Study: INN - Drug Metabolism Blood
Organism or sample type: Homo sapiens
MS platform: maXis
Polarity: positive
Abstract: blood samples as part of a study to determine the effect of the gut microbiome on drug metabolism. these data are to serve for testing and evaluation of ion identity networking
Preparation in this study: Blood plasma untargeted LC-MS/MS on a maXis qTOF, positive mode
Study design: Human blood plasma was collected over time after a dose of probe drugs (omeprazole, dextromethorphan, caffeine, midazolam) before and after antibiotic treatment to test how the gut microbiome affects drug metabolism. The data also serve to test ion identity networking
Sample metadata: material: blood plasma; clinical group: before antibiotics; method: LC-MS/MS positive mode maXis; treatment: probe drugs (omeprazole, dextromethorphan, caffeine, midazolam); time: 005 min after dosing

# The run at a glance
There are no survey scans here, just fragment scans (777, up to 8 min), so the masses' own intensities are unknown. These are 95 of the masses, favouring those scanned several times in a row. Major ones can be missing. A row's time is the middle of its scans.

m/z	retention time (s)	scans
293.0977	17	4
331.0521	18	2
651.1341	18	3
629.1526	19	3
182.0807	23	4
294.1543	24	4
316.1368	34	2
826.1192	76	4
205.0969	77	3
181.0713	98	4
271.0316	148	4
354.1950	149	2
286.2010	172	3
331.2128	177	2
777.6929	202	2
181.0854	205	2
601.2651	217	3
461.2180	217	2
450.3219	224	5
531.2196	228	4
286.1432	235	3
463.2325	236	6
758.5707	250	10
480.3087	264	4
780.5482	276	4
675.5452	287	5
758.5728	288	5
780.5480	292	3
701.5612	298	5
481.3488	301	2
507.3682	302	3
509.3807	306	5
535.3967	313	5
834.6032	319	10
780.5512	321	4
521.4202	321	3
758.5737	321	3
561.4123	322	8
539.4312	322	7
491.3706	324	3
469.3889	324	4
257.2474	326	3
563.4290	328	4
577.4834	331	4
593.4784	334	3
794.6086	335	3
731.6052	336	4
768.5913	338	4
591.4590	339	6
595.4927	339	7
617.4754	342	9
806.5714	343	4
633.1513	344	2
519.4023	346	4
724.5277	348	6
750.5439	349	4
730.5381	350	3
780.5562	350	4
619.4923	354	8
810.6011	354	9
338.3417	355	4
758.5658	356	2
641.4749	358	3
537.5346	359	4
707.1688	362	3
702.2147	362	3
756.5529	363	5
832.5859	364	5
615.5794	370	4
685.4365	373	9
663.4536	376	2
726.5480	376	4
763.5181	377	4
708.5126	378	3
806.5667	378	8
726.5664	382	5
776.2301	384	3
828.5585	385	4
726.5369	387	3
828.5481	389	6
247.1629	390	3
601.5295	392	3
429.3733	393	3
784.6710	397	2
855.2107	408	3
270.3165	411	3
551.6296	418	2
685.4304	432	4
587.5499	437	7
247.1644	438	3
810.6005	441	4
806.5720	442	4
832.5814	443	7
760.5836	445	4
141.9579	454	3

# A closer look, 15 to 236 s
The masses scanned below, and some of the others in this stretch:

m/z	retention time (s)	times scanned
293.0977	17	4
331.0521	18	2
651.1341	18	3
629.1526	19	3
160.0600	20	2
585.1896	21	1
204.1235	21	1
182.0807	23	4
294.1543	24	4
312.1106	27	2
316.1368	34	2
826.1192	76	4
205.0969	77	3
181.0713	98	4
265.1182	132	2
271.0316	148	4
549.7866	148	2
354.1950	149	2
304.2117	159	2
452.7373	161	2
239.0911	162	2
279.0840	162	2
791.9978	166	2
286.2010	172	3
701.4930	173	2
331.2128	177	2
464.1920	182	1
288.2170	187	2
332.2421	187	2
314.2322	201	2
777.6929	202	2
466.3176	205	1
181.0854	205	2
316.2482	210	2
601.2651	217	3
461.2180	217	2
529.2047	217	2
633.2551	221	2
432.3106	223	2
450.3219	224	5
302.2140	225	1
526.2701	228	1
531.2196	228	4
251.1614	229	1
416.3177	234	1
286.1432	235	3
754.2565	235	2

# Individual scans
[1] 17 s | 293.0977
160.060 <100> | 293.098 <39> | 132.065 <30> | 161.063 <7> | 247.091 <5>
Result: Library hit: EDTA; C10H16N2O8; [M+H]+; O=C(O)CN(CCN(CC(=O)O)CC(=O)O)CC(=O)O. Class: Carboxylic acids and derivatives.
Peak formulas, by exact mass:
- 132.065 C5H10NO3+
- 160.060 C6H10NO4+
- 247.091 C9H15N2O6+
- 293.098 C10H17N2O8+ precursor

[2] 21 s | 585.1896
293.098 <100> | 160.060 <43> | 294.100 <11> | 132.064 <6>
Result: Appears at about the same time as scan 1, and the two masses fit one molecule, C10H16N2O8, as [M+H]+ there and [2M+H]+ here. The ion is then C20H33N4O16+.
Peak formulas, by exact mass:
- 160.060 C6H10NO4+
- 293.098 C10H17N2O8+

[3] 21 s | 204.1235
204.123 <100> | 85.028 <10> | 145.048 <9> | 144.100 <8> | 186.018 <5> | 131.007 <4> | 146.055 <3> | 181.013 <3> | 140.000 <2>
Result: Ion formula C9H18NO4+; adduct and structure open. (p = 1.00).
Peak formulas, by exact mass:
- 85.028 C4H5O2+
- 144.100 C7H14NO2+
- 145.048 C6H9O4+
- 204.123 C9H18NO4+ precursor

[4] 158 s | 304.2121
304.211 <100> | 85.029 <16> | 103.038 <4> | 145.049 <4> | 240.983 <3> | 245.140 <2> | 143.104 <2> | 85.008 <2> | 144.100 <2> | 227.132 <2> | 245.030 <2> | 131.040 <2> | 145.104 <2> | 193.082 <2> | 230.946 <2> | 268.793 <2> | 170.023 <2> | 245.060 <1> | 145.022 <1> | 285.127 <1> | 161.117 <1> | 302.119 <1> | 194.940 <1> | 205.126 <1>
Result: acylcarnitine; CAR 8:0;O; C15H29NO5; [M+H]+.
Peak formulas, by exact mass:
- 85.029 C4H5O2+
- 103.038 C4H7O3+
- 144.100 C7H14NO2+
- 145.049 C6H9O4+
- 161.117 C8H17O3+
- 245.140 C12H21O5+
- 304.211 C15H30NO5+ precursor

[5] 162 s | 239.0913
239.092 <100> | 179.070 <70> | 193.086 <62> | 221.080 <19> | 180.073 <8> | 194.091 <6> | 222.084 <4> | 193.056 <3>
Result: Likely formula C12H14O5 ([M+H]+, ion C12H15O5+). (p = 0.97).
Candidates for C12H14O5 [M+H]+, with the chance of each:
- 3-carboxy-4-methyl-5-propylene-2-furanpropanoic acid, CC=Cc1oc(CCC(=O)O)c(C(=O)O)c1C: 0.35
- 3,4-dimethyl-5-carboxyethyl-2-furanacrylic acid, Cc1c(C=CC(=O)O)oc(CCC(=O)O)c1C: 0.14
- CC1=CC(=O)C(CC(=O)O)(CC(=O)O)C(C)=C1: 0.04
- CC1=CC=C(C)C(CC(=O)O)(CC(=O)O)C1=O: 0.03
- something else: 0.44
Peak formulas, by exact mass:
- 179.070 C10H11O3+
- 193.086 C11H13O3+
- 221.080 C12H13O4+
- 239.092 C12H15O5+ precursor

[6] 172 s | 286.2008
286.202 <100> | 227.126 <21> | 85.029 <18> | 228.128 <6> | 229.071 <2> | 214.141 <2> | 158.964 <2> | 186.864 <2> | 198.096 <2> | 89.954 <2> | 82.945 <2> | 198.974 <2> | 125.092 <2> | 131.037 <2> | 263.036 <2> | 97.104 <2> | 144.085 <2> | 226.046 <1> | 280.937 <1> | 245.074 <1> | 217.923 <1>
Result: Ion formula C15H28NO4+; adduct and structure open. (p = 0.99). Likely class: Fatty Acyls.
Peak formulas, by exact mass:
- 85.029 C4H5O2+
- 227.126 C12H19O4+
- 286.202 C15H28NO4+ precursor

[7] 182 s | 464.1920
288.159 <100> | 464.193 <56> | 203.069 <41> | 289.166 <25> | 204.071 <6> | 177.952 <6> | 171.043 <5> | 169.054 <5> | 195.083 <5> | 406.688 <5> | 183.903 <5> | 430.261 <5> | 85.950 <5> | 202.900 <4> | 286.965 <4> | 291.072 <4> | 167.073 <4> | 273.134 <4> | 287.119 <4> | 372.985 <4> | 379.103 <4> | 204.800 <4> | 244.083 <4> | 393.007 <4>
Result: Likely formula C23H29NO9 ([M+H]+, ion C23H30NO9+). (p = 0.90). Likely class: Organooxygen compounds.
Candidates for C23H29NO9 [M+H]+, with the chance of each:
- COc1cc(C=CC=CC(=O)N2CCCCC2)ccc1OC1OC(C(=O)O)C(O)C(O)C1O (in silico): 0.20
- something else: 0.80
Peak formulas, by exact mass:
- 171.043 C11H7O2+
- 203.069 C12H11O3+
- 244.083 C10H14NO6+
- 273.134 C13H21O6+
- 288.159 C17H22NO3+
- 289.166 C14H25O6+
- 291.072 C11H15O9+
- 379.103 C18H19O9+
- 464.193 C23H30NO9+ precursor

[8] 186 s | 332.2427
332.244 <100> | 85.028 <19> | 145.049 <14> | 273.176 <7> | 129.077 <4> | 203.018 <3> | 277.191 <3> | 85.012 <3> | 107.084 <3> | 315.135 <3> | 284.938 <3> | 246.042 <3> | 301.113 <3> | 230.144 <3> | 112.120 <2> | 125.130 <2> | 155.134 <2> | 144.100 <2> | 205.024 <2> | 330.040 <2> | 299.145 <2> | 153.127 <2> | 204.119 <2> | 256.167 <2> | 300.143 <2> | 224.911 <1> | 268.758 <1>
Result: Fragments are those of a acylcarnitine. Mass fits CAR 10:0;O, C17H33NO5, as [M+H]+.
Peak formulas, by exact mass:
- 85.028 C4H5O2+
- 107.084 C8H11+
- 144.100 C7H14NO2+
- 145.049 C6H9O4+
- 153.127 C10H17O+
- 332.244 C17H34NO5+ precursor

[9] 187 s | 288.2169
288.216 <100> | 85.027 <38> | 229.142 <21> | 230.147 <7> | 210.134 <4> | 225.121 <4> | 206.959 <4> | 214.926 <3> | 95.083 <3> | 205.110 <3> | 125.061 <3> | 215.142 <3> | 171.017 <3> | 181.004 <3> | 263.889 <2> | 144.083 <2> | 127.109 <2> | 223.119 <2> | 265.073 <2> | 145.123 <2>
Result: Ion formula C15H30NO4+; adduct and structure open. (p = 0.99). Likely class: Fatty Acyls.
Peak formulas, by exact mass:
- 85.027 C4H5O2+
- 125.061 C7H9O2+
- 144.083 C10H10N+
- 145.123 C8H17O2+
- 229.142 C12H21O4+
- 288.216 C15H30NO4+ precursor

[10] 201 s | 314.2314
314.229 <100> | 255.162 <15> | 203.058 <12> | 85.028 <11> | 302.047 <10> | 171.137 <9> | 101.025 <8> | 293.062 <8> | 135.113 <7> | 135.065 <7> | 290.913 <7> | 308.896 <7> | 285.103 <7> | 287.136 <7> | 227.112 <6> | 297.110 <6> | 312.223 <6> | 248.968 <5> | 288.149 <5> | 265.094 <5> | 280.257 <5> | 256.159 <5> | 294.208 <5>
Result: Ion formula C17H32NO4+; adduct and structure open. A better scan would help confirm this.

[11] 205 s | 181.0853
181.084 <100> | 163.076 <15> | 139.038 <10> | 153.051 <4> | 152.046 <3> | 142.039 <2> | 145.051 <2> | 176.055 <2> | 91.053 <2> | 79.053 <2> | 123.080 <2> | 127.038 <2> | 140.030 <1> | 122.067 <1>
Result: Likely formula C10H12O3 ([M+H]+, ion C10H13O3+). (p = 0.89).
Peak formulas, by exact mass:
- 79.053 C6H7+
- 91.053 C7H7+
- 123.080 C8H11O+
- 127.038 C6H7O3+
- 139.038 C7H7O3+
- 163.076 C10H11O2+
- 181.084 C10H13O3+ precursor

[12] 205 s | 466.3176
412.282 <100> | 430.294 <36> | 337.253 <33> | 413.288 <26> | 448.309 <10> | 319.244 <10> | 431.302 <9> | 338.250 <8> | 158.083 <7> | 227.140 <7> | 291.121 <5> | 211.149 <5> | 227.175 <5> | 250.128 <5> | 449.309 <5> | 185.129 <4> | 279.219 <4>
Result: C26H43NO6, [M+H]+: glycocholic acid or an isomer (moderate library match). CC(CCC(=O)NCC(=O)O)C1CCC2C3C(O)CC4CC(O)CCC4(C)C3CC(O)C12C. Belongs to Lipids and lipid-like molecules > Steroids and steroid derivatives.
Peak formulas, by exact mass:
- 158.083 C7H12NO3+
- 211.149 C16H19+
- 319.244 C24H31+
- 337.253 C24H33O+
- 430.294 C26H40NO4+
- 448.309 C26H42NO5+

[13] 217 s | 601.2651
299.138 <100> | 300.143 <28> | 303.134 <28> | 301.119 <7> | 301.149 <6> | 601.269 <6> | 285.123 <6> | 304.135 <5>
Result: Ion formula C33H37N4O7+; adduct and structure open. (p = 0.95). Likely class: Tetrapyrroles and derivatives.
Peak formulas, by exact mass:
- 285.123 C16H17N2O3+
- 303.134 C16H19N2O4+
- 601.269 C33H37N4O7+ precursor

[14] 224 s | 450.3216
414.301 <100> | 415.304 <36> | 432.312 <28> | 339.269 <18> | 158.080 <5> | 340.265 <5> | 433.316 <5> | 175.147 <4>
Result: C26H43NO5, seen as [M+H]+. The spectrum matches Glycoursodeoxycholic acid, CC(CCC(=O)NCC(=O)O)C1CCC2C3C(O)CC4CC(O)CCC4(C)C3CCC12C (MSI level 2). Alternative with the same formula: Glycohyodeoxycholic acid (CC(CCC(=O)NCC(=O)O)C1CCC2C3CC(O)C4CC(O)CCC4(C)C3CCC12C). Compound class: Lipids and lipid-like molecules > Steroids and steroid derivatives.
Peak formulas, by exact mass:
- 158.080 C7H12NO3+
- 175.147 C13H19+
- 339.269 C24H35O+
- 414.301 C26H40NO3+
- 432.312 C26H42NO4+

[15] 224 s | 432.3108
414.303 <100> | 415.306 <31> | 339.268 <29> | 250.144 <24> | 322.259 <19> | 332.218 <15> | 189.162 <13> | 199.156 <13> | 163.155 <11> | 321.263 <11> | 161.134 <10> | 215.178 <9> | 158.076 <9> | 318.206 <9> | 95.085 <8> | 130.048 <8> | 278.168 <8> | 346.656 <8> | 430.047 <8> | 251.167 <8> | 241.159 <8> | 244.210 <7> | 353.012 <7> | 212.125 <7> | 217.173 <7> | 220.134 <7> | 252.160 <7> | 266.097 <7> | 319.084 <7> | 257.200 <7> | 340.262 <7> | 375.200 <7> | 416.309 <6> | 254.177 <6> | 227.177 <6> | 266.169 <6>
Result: Comes out with scan 14, and together they fit one molecule, C26H43NO5, as [M+H]+ there and [M+H-H2O]+ here. The ion is then C26H42NO4+.
Peak formulas, by exact mass:
- 95.085 C7H11+
- 130.048 C5H8NO3+
- 161.134 C12H17+
- 189.162 C14H21+
- 215.178 C16H23+
- 220.134 C13H18NO2+
- 227.177 C17H23+
- 241.159 C17H21O+
- 250.144 C14H20NO3+
- 252.160 C14H22NO3+
- 254.177 C14H24NO3+
- 318.206 C19H28NO3+
- 332.218 C20H30NO3+
- 339.268 C24H35O+
- 340.262 C23H34NO+
- 414.303 C26H40NO3+

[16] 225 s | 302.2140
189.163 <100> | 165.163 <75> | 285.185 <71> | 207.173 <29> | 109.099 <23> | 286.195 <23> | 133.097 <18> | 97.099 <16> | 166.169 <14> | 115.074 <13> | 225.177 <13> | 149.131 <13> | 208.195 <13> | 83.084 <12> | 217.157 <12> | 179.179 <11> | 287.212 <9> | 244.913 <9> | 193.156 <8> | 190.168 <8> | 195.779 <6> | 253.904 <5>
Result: Ion formula C16H32NO2S+; adduct and structure open. (p = 0.97).
Peak formulas, by exact mass:
- 83.084 C6H11+
- 97.099 C7H13+
- 115.074 C6H11O2+
- 149.131 C11H17+
- 165.163 C12H21+
- 179.179 C13H23+
- 189.163 C14H21+
- 207.173 C14H23O+

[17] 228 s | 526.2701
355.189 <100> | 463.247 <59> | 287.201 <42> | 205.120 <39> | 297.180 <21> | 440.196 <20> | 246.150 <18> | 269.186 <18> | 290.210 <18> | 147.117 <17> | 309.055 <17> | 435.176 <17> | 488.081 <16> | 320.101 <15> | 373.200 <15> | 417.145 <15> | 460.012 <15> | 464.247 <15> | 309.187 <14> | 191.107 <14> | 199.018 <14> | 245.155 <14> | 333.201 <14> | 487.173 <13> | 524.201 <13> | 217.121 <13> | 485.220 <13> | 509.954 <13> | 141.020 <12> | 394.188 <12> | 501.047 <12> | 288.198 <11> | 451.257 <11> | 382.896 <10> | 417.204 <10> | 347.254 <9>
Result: Best ion formula, uncertain: C26H40NO10+. This ion alone may not settle the call.

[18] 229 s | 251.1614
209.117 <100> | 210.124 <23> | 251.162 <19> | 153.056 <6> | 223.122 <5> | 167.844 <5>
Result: Best ion formula, uncertain: C15H23O3+. (p = 0.72).
Peak formulas, by exact mass:
- 153.056 C8H9O3+
- 209.117 C12H17O3+
- 251.162 C15H23O3+ precursor

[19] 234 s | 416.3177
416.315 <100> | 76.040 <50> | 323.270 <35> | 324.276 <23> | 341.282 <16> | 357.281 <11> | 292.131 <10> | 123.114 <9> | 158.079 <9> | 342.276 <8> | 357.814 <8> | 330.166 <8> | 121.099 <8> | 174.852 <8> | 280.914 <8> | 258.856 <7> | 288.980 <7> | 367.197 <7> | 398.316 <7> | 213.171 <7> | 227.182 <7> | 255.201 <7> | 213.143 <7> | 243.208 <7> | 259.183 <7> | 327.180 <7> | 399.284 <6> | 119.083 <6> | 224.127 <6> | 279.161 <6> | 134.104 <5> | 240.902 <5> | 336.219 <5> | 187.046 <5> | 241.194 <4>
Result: Ion formula C26H42NO3+; adduct and structure open.

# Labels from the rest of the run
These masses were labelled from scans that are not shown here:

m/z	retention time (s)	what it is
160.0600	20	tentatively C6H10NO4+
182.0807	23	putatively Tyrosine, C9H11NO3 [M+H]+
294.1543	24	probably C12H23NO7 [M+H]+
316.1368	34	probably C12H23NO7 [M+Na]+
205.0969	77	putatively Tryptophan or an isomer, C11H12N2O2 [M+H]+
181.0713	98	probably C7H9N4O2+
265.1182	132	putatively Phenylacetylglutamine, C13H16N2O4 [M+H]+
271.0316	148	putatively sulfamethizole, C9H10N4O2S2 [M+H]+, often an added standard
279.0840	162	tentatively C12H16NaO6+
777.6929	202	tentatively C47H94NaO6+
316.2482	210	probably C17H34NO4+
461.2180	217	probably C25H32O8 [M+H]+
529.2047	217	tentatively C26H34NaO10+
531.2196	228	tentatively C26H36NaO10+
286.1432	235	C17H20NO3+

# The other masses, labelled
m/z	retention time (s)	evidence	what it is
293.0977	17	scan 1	putatively EDTA, C10H16N2O8 [M+H]+, usually a lab contaminant
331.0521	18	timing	probably [M+K]+ of the molecule that gives 293.0977 (putatively EDTA), usually a lab contaminant
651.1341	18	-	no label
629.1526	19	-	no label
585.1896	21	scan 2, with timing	probably [2M+H]+ of the molecule that gives 293.0977 (putatively EDTA), usually a lab contaminant
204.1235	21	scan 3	C9H18NO4+
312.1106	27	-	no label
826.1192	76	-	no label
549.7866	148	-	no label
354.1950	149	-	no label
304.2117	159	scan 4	CAR 8:0;O, C15H29NO5 [M+H]+
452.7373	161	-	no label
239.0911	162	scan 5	probably C12H14O5 [M+H]+
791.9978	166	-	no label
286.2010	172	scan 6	C15H28NO4+
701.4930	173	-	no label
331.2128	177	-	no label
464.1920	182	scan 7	probably C23H29NO9 [M+H]+
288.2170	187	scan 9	C15H30NO4+
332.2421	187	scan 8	CAR 10:0;O, C17H33NO5 [M+H]+
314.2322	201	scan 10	probably C17H32NO4+
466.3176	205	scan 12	tentatively glycocholic acid or an isomer, C26H43NO6 [M+H]+
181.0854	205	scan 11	probably C10H12O3 [M+H]+
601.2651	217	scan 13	C33H37N4O7+
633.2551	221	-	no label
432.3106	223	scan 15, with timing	probably [M+H-H2O]+ of the molecule that gives 450.3219 (putatively Glycoursodeoxycholic acid or an isomer)
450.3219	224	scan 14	putatively Glycoursodeoxycholic acid or an isomer, C26H43NO5 [M+H]+
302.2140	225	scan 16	C16H32NO2S+
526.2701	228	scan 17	tentatively C26H40NO10+
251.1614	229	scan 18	tentatively C15H23O3+
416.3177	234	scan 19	probably C26H42NO3+
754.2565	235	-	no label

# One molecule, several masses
- At 17 s, 3 masses probably come from one molecule, putatively EDTA (C10H16N2O8), usually a lab contaminant: 293.0977 [M+H]+, 331.0521 [M+K]+ and 585.1896 [2M+H]+.
- At 224 s, 2 masses probably come from one molecule, putatively Glycoursodeoxycholic acid or an isomer (C26H43NO5): 450.3219 [M+H]+ and 432.3106 [M+H-H2O]+.